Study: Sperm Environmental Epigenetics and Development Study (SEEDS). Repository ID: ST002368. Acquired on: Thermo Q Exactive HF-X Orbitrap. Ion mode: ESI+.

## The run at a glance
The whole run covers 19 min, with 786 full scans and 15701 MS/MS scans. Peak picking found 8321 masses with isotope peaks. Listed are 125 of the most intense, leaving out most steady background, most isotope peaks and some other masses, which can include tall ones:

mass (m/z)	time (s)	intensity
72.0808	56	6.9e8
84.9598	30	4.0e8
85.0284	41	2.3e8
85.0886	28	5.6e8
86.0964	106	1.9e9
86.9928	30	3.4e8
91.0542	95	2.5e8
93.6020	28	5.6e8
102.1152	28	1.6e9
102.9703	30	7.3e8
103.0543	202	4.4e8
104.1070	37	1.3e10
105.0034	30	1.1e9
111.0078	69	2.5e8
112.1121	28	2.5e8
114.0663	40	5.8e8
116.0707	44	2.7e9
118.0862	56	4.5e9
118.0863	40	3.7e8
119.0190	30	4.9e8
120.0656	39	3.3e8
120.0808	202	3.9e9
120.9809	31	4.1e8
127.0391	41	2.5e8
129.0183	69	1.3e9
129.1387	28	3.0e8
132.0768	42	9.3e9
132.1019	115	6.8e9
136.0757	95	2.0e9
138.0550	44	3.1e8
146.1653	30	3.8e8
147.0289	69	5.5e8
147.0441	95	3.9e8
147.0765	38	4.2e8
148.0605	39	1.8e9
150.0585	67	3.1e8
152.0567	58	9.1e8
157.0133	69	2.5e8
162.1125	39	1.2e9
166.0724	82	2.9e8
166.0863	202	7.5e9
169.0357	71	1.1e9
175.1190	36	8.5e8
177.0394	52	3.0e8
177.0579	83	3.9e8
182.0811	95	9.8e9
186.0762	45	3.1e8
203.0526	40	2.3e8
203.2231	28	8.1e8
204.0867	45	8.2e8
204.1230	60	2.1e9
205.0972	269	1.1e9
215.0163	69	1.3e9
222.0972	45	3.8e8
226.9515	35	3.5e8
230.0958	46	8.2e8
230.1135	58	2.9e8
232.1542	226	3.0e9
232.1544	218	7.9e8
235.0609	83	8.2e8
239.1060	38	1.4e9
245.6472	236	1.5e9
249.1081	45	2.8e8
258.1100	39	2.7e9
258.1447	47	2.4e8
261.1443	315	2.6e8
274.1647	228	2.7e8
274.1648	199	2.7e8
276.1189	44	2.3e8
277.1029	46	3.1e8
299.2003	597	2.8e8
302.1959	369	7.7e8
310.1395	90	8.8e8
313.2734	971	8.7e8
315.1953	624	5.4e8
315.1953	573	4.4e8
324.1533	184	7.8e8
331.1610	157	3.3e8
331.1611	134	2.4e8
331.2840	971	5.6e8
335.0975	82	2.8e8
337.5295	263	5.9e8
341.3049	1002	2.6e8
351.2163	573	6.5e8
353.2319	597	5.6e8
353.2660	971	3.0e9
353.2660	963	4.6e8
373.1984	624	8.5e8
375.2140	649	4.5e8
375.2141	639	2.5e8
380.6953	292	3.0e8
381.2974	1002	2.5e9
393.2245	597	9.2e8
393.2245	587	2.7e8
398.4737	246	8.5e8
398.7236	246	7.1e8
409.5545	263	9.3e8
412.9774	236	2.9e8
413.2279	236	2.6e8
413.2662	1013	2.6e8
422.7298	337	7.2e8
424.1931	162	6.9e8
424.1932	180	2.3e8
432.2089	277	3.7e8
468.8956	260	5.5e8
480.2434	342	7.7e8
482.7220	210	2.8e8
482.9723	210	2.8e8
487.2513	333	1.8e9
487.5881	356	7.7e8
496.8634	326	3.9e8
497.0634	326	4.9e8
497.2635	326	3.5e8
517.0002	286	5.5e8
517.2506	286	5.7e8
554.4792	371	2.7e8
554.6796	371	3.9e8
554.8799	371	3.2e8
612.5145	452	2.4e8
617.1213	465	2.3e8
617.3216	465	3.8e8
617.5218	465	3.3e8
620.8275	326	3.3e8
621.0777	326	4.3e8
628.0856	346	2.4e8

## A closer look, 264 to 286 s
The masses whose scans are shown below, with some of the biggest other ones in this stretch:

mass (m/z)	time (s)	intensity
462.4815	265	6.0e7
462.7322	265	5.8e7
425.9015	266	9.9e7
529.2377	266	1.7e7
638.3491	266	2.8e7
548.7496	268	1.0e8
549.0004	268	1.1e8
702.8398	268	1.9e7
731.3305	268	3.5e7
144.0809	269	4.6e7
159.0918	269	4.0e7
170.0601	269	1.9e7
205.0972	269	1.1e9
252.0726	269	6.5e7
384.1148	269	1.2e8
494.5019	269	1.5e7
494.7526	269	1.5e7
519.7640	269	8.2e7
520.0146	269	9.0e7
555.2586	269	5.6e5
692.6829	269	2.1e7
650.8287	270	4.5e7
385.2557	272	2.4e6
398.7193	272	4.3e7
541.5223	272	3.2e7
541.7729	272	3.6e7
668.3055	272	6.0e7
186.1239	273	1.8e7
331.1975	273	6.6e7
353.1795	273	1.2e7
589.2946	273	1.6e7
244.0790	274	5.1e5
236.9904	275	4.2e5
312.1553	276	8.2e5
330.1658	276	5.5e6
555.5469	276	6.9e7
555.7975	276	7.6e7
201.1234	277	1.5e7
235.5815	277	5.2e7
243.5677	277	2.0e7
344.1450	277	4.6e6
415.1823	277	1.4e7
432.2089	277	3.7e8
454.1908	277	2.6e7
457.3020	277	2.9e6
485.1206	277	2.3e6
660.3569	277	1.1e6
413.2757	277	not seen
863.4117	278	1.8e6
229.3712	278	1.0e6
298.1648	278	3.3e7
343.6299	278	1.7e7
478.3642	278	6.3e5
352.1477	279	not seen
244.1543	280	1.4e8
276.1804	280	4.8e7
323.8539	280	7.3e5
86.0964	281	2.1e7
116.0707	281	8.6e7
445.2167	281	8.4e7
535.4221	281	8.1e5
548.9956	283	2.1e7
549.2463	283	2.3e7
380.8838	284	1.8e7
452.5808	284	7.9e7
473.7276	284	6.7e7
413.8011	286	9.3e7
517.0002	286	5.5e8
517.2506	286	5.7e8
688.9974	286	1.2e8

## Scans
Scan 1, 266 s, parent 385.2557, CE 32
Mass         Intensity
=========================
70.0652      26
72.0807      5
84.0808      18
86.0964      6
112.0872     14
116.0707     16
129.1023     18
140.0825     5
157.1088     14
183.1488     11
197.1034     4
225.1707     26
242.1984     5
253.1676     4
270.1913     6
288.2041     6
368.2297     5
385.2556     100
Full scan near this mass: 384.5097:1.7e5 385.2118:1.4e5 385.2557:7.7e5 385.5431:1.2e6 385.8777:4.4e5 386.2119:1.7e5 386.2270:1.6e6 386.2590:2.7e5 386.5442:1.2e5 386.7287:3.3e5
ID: Tentatively Arg-Ile-Pro, CCC(C)C(NC(=O)C(N)CCCN=C(N)N)C(=O)N1CCCC1C(=O)O or a related isomer (C17H32N6O4, [M+H]+). (p = 0.50) Likely class: Carboxylic acids and derivatives. The spectrum may be mixed.
Annotated peaks: 385.2556 = C17H33N6O4+ precursor; 368.2297 = C17H30N5O4+ (NH3 lost); 288.2041 = C12H26N5O3+ (C5H7NO lost); 253.1676 = C14H23NO3+•; 242.1984 = C11H24N5O+; 225.1707 = C11H21N4O+; 197.1034 = C8H13N4O2+; 183.1488 = C10H19N2O+; 157.1088 = C6H13N4O+; 140.0825 = C6H10N3O+; 129.1023 = C6H13N2O+; 116.0707 = C5H10NO2+; 112.0872 = C5H10N3+; 86.0964 = C5H12N+; 84.0808 = C5H10N+; 72.0807 = C4H10N+; 70.0652 = C4H8N+

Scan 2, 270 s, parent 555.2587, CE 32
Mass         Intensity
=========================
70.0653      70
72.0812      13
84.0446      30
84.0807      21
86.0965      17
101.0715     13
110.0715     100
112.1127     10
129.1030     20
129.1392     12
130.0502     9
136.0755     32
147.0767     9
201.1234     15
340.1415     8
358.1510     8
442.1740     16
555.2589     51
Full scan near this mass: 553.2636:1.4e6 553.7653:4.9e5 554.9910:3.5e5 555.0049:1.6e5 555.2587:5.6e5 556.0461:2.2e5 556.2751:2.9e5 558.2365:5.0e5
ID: Small ions: 147.0767 C5H11N2O3+, 136.0755 C8H10NO+, 130.0502 C5H8NO3+, 129.1392 C7H17N2+, 112.1127 C7H14N+, 110.0715 C5H8N3+, 101.0715 C4H9N2O+, 86.0965 C5H12N+, 84.0807 C5H10N+, 84.0446 C4H6NO+, 72.0812 C4H10N+, 70.0653 C4H8N+. No formula scored well. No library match.

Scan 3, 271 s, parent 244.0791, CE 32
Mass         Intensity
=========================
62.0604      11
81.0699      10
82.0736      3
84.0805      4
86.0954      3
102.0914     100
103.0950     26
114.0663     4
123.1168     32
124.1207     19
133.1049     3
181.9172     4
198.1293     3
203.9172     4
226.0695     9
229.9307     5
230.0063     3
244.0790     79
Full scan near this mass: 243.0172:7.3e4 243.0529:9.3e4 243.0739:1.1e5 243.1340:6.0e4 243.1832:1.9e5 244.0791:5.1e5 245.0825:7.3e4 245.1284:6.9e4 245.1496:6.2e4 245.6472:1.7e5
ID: Likely formula C8H15NO6 ([M+Na]+, ion C8H15NNaO6+). A better scan would help confirm this. (p = 0.93).
Annotated peaks: 244.0790 = C8H15NNaO6+ precursor; 226.0695 = C8H13NNaO5+ (H2O lost); 102.0914 = C5H12NO+; 84.0805 = C5H10N+; 81.0699 = C6H9+; 62.0604 = C2H8NO+

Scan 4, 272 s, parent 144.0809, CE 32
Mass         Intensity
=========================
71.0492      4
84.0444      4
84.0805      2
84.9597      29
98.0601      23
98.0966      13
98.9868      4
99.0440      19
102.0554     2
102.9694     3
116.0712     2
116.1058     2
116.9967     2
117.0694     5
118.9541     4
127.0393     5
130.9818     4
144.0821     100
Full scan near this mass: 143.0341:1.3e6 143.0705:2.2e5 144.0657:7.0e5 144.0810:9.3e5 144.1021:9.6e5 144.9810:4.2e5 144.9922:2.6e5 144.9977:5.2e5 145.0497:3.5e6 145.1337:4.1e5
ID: Composition C10H10N+; not identified further. A better scan would help confirm this. The spectrum may be mixed.

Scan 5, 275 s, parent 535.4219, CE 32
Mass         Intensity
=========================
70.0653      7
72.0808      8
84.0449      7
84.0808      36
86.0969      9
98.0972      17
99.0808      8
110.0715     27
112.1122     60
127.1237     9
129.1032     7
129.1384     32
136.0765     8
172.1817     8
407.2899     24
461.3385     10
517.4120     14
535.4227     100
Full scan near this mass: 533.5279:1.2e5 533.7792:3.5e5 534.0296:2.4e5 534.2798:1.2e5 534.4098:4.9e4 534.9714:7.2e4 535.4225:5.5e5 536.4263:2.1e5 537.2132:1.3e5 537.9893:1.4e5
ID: Tentative composition C30H55N4O4+. (p = 0.81).
Annotated peaks: 535.4227 = C30H55N4O4+ precursor; 517.4120 = C30H53N4O3+ (H2O lost); 461.3385 = C27H45N2O4+ (C3H10N2 lost); 407.2899 = C23H39N2O4+; 172.1817 = C9H22N3+; 136.0765 = C8H10NO+; 129.1384 = C7H17N2+; 129.1032 = C6H13N2O+; 127.1237 = C7H15N2+; 112.1122 = C7H14N+; 110.0715 = C5H8N3+; 99.0808 = C6H11O+; 98.0972 = C6H12N+; 86.0969 = C5H12N+; 84.0808 = C5H10N+; 84.0449 = C4H6NO+; 72.0808 = C4H10N+; 70.0653 = C4H8N+

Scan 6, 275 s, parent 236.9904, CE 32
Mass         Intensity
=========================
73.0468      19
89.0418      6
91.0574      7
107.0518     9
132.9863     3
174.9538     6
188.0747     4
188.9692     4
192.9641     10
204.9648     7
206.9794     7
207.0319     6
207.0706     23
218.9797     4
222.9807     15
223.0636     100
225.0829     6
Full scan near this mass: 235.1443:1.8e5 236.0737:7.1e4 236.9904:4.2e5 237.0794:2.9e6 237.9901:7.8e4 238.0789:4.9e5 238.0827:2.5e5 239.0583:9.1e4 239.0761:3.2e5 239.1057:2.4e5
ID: Likely siloxane background ion. (p = 0.95) The spectrum may be mixed.

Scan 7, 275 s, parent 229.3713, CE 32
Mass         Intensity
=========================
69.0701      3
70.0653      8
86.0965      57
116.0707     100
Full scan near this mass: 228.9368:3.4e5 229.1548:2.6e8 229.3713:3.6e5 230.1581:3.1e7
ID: No formula scored well. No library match. The spectrum may be mixed.

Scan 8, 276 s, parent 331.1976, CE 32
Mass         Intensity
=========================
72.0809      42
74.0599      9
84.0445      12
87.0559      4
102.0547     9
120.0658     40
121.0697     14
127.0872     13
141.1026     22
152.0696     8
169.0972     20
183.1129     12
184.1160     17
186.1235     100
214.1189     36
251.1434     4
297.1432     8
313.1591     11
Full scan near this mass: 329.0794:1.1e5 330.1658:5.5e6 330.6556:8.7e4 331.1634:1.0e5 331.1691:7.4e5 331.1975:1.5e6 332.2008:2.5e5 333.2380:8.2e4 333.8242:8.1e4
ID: Tentative composition C14H27N4O5+. (p = 0.51).
Annotated peaks: 214.1189 = C9H16N3O3+; 186.1235 = C8H16N3O2+; 183.1129 = C9H15N2O2+; 169.0972 = C8H13N2O2+; 141.1026 = C7H13N2O+; 127.0872 = C6H11N2O+; 120.0658 = C4H10NO3+; 102.0547 = C4H8NO2+; 87.0559 = C3H7N2O+; 84.0445 = C4H6NO+; 74.0599 = C3H8NO+; 72.0809 = C4H10N+

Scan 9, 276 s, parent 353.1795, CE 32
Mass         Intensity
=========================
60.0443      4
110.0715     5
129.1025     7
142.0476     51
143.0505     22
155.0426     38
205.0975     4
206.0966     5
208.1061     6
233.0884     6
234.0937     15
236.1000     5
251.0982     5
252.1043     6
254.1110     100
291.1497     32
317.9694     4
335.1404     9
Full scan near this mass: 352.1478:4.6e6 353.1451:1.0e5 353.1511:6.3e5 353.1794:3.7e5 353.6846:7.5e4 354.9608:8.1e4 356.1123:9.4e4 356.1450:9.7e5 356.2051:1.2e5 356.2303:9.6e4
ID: Tentatively Asn-Val-Val, CC(C)C(NC(=O)C(NC(=O)C(N)CC(N)=O)C(C)C)C(=O)O or a related isomer (C14H26N4O5, [M+Na]+). (p = 0.62) Likely class: Polypeptides. A better scan would help confirm this. The spectrum may be mixed.
Annotated peaks: 254.1110 = C9H17N3NaO4+ (C5H9NO lost); 236.1000 = C9H15N3NaO3+; 233.0884 = C7H13N4O5+; 208.1061 = C8H15N3NaO2+; 155.0426 = C4H8N2NaO3+; 142.0476 = C4H9NNaO3+; 129.1025 = C6H13N2O+; 110.0715 = C5H8N3+; 60.0443 = C2H6NO+

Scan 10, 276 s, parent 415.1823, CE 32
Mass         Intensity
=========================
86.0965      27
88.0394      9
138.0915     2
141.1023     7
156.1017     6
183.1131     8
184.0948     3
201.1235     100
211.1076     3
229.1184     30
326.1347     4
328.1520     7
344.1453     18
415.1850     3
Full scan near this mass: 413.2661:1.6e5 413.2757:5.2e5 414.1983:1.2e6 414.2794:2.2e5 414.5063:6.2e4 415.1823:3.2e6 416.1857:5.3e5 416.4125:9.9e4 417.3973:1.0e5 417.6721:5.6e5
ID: Tentative composition C17H27N4O8+. (p = 0.60).
Annotated peaks: 415.1850 = C17H27N4O8+ precursor; 344.1453 = C14H22N3O7+ (C3H5NO lost); 229.1184 = C10H17N2O4+; 201.1235 = C9H17N2O3+; 183.1131 = C9H15N2O2+; 156.1017 = C8H14NO2+; 141.1023 = C7H13N2O+; 88.0394 = C3H6NO2+; 86.0965 = C5H12N+
Possible structures (probability): CC(C)CC1NC(=O)C(CC(=O)O)NC(=O)C(C)NC(=O)C(CC(=O)O)NC1=O as [M+H]+ (in silico): 0.05; CC(C)CC(NC(=O)C(N)CC(=O)O)C(=O)NC(CC(=O)O)C(=O)NC(C)C(=O)O as [M+H-H2O]+ (in silico): 0.03; CC(C)CC1NC(=O)C(CC(=O)O)NC(=O)C(CC(=O)O)NC(=O)C(C)NC1=O as [M+H]+ (in silico): 0.03; something else: 0.89

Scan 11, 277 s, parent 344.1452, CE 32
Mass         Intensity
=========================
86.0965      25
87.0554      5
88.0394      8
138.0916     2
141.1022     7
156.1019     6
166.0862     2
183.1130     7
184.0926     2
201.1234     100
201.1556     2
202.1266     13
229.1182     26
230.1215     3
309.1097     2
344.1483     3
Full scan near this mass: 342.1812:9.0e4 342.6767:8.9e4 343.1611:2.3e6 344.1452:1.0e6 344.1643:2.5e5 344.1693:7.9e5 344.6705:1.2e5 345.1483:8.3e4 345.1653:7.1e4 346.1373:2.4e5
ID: Elutes with scan 10, whose fragments include this mass, so it may be a piece formed before the scan. From this scan alone: Likely formula C14H23N3O8 ([M+H-H2O]+, ion C14H22N3O7+). (p = 0.81) The spectrum may be mixed.
Annotated peaks: 344.1483 = C14H22N3O7+ precursor; 229.1182 = C10H17N2O4+; 201.1234 = C9H17N2O3+; 183.1130 = C9H15N2O2+; 156.1019 = C8H14NO2+; 141.1022 = C7H13N2O+; 88.0394 = C3H6NO2+; 87.0554 = C3H7N2O+; 86.0965 = C5H12N+
Possible structures for C14H23N3O8 [M+H-H2O]+ (probability): Asp-Leu-Asp, CC(C)CC(NC(=O)C(N)CC(=O)O)C(=O)NC(CC(=O)O)C(=O)O: 0.19; something else: 0.81

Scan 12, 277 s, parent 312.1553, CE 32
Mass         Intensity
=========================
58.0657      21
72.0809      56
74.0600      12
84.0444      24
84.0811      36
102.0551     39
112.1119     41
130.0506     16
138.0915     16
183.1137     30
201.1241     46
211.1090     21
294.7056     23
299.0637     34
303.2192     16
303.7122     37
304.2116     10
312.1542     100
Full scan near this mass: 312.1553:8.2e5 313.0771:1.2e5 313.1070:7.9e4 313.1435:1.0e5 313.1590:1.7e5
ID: Losses from the precursor: C5H7NO3 to 183.1137. Small ions: 138.0915 C8H12NO+, 130.0506 C5H8NO3+, 112.1119 C7H14N+, 102.0551 C4H8NO2+, 84.0811 C5H10N+, 84.0444 C4H6NO+, 74.0600 C3H8NO+, 72.0809 C4H10N+, 58.0657 C3H8N+. No formula scored well. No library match.

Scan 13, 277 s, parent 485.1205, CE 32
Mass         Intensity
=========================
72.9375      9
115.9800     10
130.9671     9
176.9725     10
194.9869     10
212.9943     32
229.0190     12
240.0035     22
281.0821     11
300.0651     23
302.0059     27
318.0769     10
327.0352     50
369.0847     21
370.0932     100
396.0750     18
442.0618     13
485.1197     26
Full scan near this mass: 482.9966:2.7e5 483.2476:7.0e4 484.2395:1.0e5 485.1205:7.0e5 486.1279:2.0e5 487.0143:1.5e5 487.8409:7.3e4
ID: Probably not a sample metabolite as such: iron adduct ion, FeC13H34N2O11Cl+. (p = 0.61)

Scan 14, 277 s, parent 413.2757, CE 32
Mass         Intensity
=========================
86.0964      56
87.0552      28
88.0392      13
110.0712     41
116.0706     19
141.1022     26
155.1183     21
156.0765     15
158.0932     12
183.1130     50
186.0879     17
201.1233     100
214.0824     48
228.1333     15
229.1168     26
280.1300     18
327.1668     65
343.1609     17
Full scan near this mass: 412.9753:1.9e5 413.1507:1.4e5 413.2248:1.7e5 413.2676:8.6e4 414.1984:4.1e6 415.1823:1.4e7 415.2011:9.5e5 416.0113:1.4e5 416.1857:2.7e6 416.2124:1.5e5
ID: Tentative composition C20H37N4O5+. (p = 0.51).
Annotated peaks: 327.1668 = C14H23N4O5+ (C6H14 lost); 280.1300 = C15H20O5+•; 214.0824 = C8H12N3O4+; 201.1233 = C9H17N2O3+; 186.0879 = C7H12N3O3+; 183.1130 = C9H15N2O2+; 158.0932 = C6H12N3O2+; 156.0765 = C6H10N3O2+; 155.1183 = C8H15N2O+; 141.1022 = C7H13N2O+; 116.0706 = C5H10NO2+; 110.0712 = C5H8N3+; 88.0392 = C3H6NO2+; 87.0552 = C3H7N2O+; 86.0964 = C5H12N+

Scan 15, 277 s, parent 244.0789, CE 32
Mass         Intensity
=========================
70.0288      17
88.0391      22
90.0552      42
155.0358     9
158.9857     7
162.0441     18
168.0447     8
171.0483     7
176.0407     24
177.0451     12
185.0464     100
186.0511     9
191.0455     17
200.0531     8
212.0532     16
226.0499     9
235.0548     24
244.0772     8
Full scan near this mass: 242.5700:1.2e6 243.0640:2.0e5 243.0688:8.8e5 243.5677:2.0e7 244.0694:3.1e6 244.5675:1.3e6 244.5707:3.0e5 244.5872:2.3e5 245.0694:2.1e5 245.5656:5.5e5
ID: Composition C8H15NNaO6+; not identified further. A better scan would help confirm this. Some main peaks are unassigned, so the spectrum may be mixed. The spectrum may be mixed.

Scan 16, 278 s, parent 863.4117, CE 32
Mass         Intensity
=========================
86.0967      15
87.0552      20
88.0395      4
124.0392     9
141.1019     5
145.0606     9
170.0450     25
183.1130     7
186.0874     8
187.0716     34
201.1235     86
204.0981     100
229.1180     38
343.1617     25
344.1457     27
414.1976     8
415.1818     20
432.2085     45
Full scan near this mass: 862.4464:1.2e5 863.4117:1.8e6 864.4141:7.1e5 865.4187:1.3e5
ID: Tentative composition C34H59N10O16+. (p = 0.87).
Annotated peaks: 229.1180 = C10H17N2O4+; 204.0981 = C7H14N3O4+; 201.1235 = C9H17N2O3+; 187.0716 = C7H11N2O4+; 186.0874 = C7H12N3O3+; 183.1130 = C9H15N2O2+; 170.0450 = C7H8NO4+; 145.0606 = C5H9N2O3+; 141.1019 = C7H13N2O+; 124.0392 = C6H6NO2+; 87.0552 = C3H7N2O+; 86.0967 = C5H12N+
Possible structures for C17H29N5O8 [2M+H]+ (probability): CC(C)CC(NC(=O)C(N)CC(=O)O)C(=O)NC(CC(N)=O)C(=O)NC(C)C(=O)O (in silico): 0.11; CCC(C)C(NC(=O)C(N)CC(=O)O)C(=O)NC(CC(N)=O)C(=O)NC(C)C(=O)O (in silico): 0.03; something else: 0.86

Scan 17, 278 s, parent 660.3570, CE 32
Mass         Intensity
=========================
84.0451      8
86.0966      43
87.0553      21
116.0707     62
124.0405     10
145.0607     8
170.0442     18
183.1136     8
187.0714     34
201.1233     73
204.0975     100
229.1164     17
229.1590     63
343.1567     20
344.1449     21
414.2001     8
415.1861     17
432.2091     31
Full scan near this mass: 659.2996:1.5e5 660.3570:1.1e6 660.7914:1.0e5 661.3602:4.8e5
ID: Tentative composition C28H50N7O11+. This spectrum alone may not be enough to confirm it. (p = 0.81).
Annotated peaks: 432.2091 = C17H30N5O8+; 229.1590 = C16H21O+; 229.1164 = C8H15N5O3+•; 204.0975 = C7H14N3O4+; 201.1233 = C9H17N2O3+; 187.0714 = C7H11N2O4+; 183.1136 = C9H15N2O2+; 170.0442 = C7H8NO4+; 145.0607 = C5H9N2O3+; 116.0707 = C5H10NO2+; 87.0553 = C3H7N2O+; 86.0966 = C5H12N+; 84.0451 = C4H6NO+

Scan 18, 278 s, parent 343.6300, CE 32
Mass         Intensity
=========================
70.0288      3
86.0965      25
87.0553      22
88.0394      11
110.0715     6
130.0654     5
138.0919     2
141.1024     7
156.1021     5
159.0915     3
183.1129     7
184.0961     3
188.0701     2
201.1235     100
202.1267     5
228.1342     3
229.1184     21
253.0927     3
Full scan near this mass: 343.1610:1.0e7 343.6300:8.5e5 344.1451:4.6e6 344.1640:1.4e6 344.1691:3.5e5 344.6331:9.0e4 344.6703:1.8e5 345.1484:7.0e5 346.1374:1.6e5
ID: Small ions: 141.1024 C7H13N2O+, 110.0715 C5H8N3+, 88.0394 C3H6NO2+, 87.0553 C3H7N2O+, 86.0965 C5H12N+. No formula scored well. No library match. The spectrum may be mixed.

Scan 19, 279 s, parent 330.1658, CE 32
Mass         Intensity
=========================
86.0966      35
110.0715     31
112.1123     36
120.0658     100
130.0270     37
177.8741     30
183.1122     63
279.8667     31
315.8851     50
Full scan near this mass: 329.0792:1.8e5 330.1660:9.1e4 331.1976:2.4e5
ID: Tentative composition C14H24N3O6+. (p = 0.51).
Annotated peaks: 183.1122 = C9H15N2O2+; 120.0658 = C4H10NO3+; 112.1123 = C7H14N+; 110.0715 = C5H8N3+; 86.0966 = C5H12N+
Possible structures for C14H25N3O7 [M+H-H2O]+ (probability): Asp-Leu-Thr, CC(C)CC(NC(=O)C(N)CC(=O)O)C(=O)NC(C(=O)O)C(C)O: 0.12; something else: 0.88

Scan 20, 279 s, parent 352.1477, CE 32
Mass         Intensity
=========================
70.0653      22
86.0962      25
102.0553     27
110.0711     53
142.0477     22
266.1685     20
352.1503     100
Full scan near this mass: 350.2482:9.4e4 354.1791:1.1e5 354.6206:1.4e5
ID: Likely formula C14H23N3O6 ([M+Na]+, ion C14H23N3NaO6+). A better scan would help confirm this. (p = 0.87).
Annotated peaks: 352.1503 = C14H23N3NaO6+ precursor; 142.0477 = C4H9NNaO3+; 110.0711 = C5H8N3+; 102.0553 = C4H8NO2+; 86.0962 = C5H12N+; 70.0653 = C4H8N+

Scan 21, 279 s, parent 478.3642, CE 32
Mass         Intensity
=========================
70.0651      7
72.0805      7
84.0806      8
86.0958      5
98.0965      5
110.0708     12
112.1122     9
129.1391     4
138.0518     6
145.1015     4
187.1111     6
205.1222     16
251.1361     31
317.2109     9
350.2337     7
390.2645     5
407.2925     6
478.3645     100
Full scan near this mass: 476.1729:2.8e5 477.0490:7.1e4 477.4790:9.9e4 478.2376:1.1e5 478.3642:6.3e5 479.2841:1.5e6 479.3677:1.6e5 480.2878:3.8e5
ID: Small ions: 145.1015 C11H13+, 129.1391 C7H17N2+, 112.1122 C7H14N+, 110.0708 C5H8N3+, 98.0965 C6H12N+, 84.0806 C5H10N+, 72.0805 C4H10N+, 70.0651 C4H8N+. No formula scored well. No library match.

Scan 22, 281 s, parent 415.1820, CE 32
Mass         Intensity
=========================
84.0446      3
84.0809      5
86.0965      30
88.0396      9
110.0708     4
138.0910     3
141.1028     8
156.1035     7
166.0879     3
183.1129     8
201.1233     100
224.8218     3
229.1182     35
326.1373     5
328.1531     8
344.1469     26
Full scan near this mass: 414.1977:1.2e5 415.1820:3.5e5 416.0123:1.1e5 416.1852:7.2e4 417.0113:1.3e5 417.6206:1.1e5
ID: Tentative composition C17H27N4O8+. (p = 0.60).
Annotated peaks: 229.1182 = C10H17N2O4+; 201.1233 = C9H17N2O3+; 183.1129 = C9H15N2O2+; 141.1028 = C7H13N2O+; 88.0396 = C3H6NO2+; 86.0965 = C5H12N+; 84.0809 = C5H10N+
Possible structures (probability): CC(C)CC1NC(=O)C(CC(=O)O)NC(=O)C(C)NC(=O)C(CC(=O)O)NC1=O as [M+H]+ (in silico): 0.05; CC(C)CC(NC(=O)C(N)CC(=O)O)C(=O)NC(CC(=O)O)C(=O)NC(C)C(=O)O as [M+H-H2O]+ (in silico): 0.03; CC(C)CC1NC(=O)C(CC(=O)O)NC(=O)C(CC(=O)O)NC(=O)C(C)NC1=O as [M+H]+ (in silico): 0.03; something else: 0.89

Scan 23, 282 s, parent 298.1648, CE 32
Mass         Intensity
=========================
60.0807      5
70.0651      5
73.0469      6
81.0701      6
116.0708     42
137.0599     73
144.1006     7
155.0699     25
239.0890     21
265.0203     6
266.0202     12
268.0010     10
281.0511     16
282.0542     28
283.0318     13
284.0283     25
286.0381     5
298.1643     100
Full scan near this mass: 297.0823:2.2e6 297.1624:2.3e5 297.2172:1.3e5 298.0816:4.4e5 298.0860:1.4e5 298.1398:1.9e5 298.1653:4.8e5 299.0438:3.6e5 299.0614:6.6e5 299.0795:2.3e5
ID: Composition C15H24NO5+; not identified further. A better scan would help confirm this. (p = 0.97) The spectrum may be mixed.
Annotated peaks: 298.1643 = C15H24NO5+ precursor; 155.0699 = C8H11O3+; 137.0599 = C8H9O2+; 116.0708 = C5H10NO2+; 81.0701 = C6H9+; 70.0651 = C4H8N+; 60.0807 = C3H10N+

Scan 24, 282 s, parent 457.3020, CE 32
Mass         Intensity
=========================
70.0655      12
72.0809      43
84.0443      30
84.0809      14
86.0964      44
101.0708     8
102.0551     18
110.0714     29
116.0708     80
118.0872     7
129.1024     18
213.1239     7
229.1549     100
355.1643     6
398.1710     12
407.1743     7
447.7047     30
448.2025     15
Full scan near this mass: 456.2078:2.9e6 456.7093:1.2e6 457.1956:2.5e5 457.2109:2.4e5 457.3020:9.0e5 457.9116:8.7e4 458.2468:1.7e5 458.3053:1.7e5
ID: Tentative composition C22H41N4O6+. (p = 0.76) The spectrum may be mixed.
Annotated peaks: 229.1549 = C11H21N2O3+; 213.1239 = C10H17N2O3+; 129.1024 = C6H13N2O+; 118.0872 = C5H12NO2+; 116.0708 = C5H10NO2+; 110.0714 = C5H8N3+; 102.0551 = C4H8NO2+; 101.0708 = C4H9N2O+; 86.0964 = C5H12N+; 84.0809 = C5H10N+; 84.0443 = C4H6NO+; 72.0809 = C4H10N+; 70.0655 = C4H8N+

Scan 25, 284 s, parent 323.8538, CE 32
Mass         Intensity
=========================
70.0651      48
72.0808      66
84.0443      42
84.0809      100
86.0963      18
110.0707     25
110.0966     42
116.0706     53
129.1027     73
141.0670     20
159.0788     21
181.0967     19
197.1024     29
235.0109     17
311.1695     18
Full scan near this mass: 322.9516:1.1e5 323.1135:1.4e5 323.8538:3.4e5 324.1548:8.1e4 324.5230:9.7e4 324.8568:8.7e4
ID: Small ions: 116.0706 C5H10NO2+, 110.0966 C7H12N+, 86.0963 C5H12N+, 84.0809 C5H10N+, 84.0443 C4H6NO+, 72.0808 C4H10N+, 70.0651 C4H8N+. No formula scored well. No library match.

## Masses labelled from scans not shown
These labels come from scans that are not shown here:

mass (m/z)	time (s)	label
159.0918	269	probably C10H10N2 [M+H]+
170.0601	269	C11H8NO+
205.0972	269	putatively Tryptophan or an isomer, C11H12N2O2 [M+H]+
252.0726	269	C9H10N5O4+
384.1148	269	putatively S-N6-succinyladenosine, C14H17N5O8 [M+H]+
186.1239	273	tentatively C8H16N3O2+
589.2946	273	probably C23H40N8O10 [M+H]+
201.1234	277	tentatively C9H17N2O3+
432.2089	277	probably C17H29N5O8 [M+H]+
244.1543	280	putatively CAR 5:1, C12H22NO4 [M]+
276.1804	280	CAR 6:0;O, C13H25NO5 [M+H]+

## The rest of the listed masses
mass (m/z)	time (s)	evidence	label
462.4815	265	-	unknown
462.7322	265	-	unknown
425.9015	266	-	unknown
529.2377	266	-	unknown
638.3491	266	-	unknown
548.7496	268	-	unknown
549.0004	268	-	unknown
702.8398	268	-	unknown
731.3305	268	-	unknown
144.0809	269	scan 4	probably C10H10N+ (the spectrum may be mixed)
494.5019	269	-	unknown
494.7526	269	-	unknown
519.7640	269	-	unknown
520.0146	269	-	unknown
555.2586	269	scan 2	unknown
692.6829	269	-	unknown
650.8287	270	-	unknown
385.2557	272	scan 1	tentatively Arg-Ile-Pro or an isomer, C17H32N6O4 [M+H]+ (the spectrum may be mixed)
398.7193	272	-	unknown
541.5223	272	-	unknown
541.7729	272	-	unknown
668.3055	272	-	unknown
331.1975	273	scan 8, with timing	probably [M+H]+ of the molecule that gives 353.1795 (tentatively Asn-Val-Val or an isomer)
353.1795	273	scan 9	tentatively Asn-Val-Val or an isomer, C14H26N4O5 [M+Na]+ (the spectrum may be mixed)
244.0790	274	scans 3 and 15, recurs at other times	probably C8H15NO6 [M+Na]+ (perhaps background, or a peak's tail)
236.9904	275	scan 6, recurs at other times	probably a siloxane background ion (perhaps background, or a peak's tail)
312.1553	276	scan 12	unknown
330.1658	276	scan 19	tentatively C14H24N3O6+
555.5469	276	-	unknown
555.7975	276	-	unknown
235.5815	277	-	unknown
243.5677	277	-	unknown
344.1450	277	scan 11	probably C14H23N3O8 [M+H-H2O]+ (the spectrum may be mixed)
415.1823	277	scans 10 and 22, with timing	probably [M+H-NH3]+ of the molecule that gives 432.2089 (C17H29N5O8)
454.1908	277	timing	probably [M+Na]+ of the molecule that gives 432.2089 (C17H29N5O8)
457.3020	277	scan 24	tentatively C22H41N4O6+ (the spectrum may be mixed)
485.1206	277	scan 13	probably an iron adduct ion
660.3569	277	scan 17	tentatively C28H50N7O11+
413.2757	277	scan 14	tentatively C20H37N4O5+ (not in the survey scan, so doubtful)
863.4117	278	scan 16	tentatively C34H59N10O16+
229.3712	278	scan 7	unknown
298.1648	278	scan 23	probably C15H24NO5+ (the spectrum may be mixed)
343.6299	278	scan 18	unknown
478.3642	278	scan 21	unknown
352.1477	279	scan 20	probably C14H23N3O6 [M+Na]+ (not in the survey scan, so doubtful)
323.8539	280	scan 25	unknown
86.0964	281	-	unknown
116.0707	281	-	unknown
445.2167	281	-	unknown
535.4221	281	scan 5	tentatively C30H55N4O4+
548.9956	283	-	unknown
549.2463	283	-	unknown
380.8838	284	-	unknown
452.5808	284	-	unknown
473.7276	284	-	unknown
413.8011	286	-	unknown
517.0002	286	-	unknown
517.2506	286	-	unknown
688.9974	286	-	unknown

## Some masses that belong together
- At 273 s, 2 masses probably come from one molecule, tentatively Asn-Val-Val or an isomer (C14H26N4O5): 353.1795 [M+Na]+ and 331.1975 [M+H]+.
- At 277 s, 3 masses probably come from one molecule, C17H29N5O8: 432.2089 [M+H]+, 454.1908 [M+Na]+ and 415.1823 [M+H-NH3]+.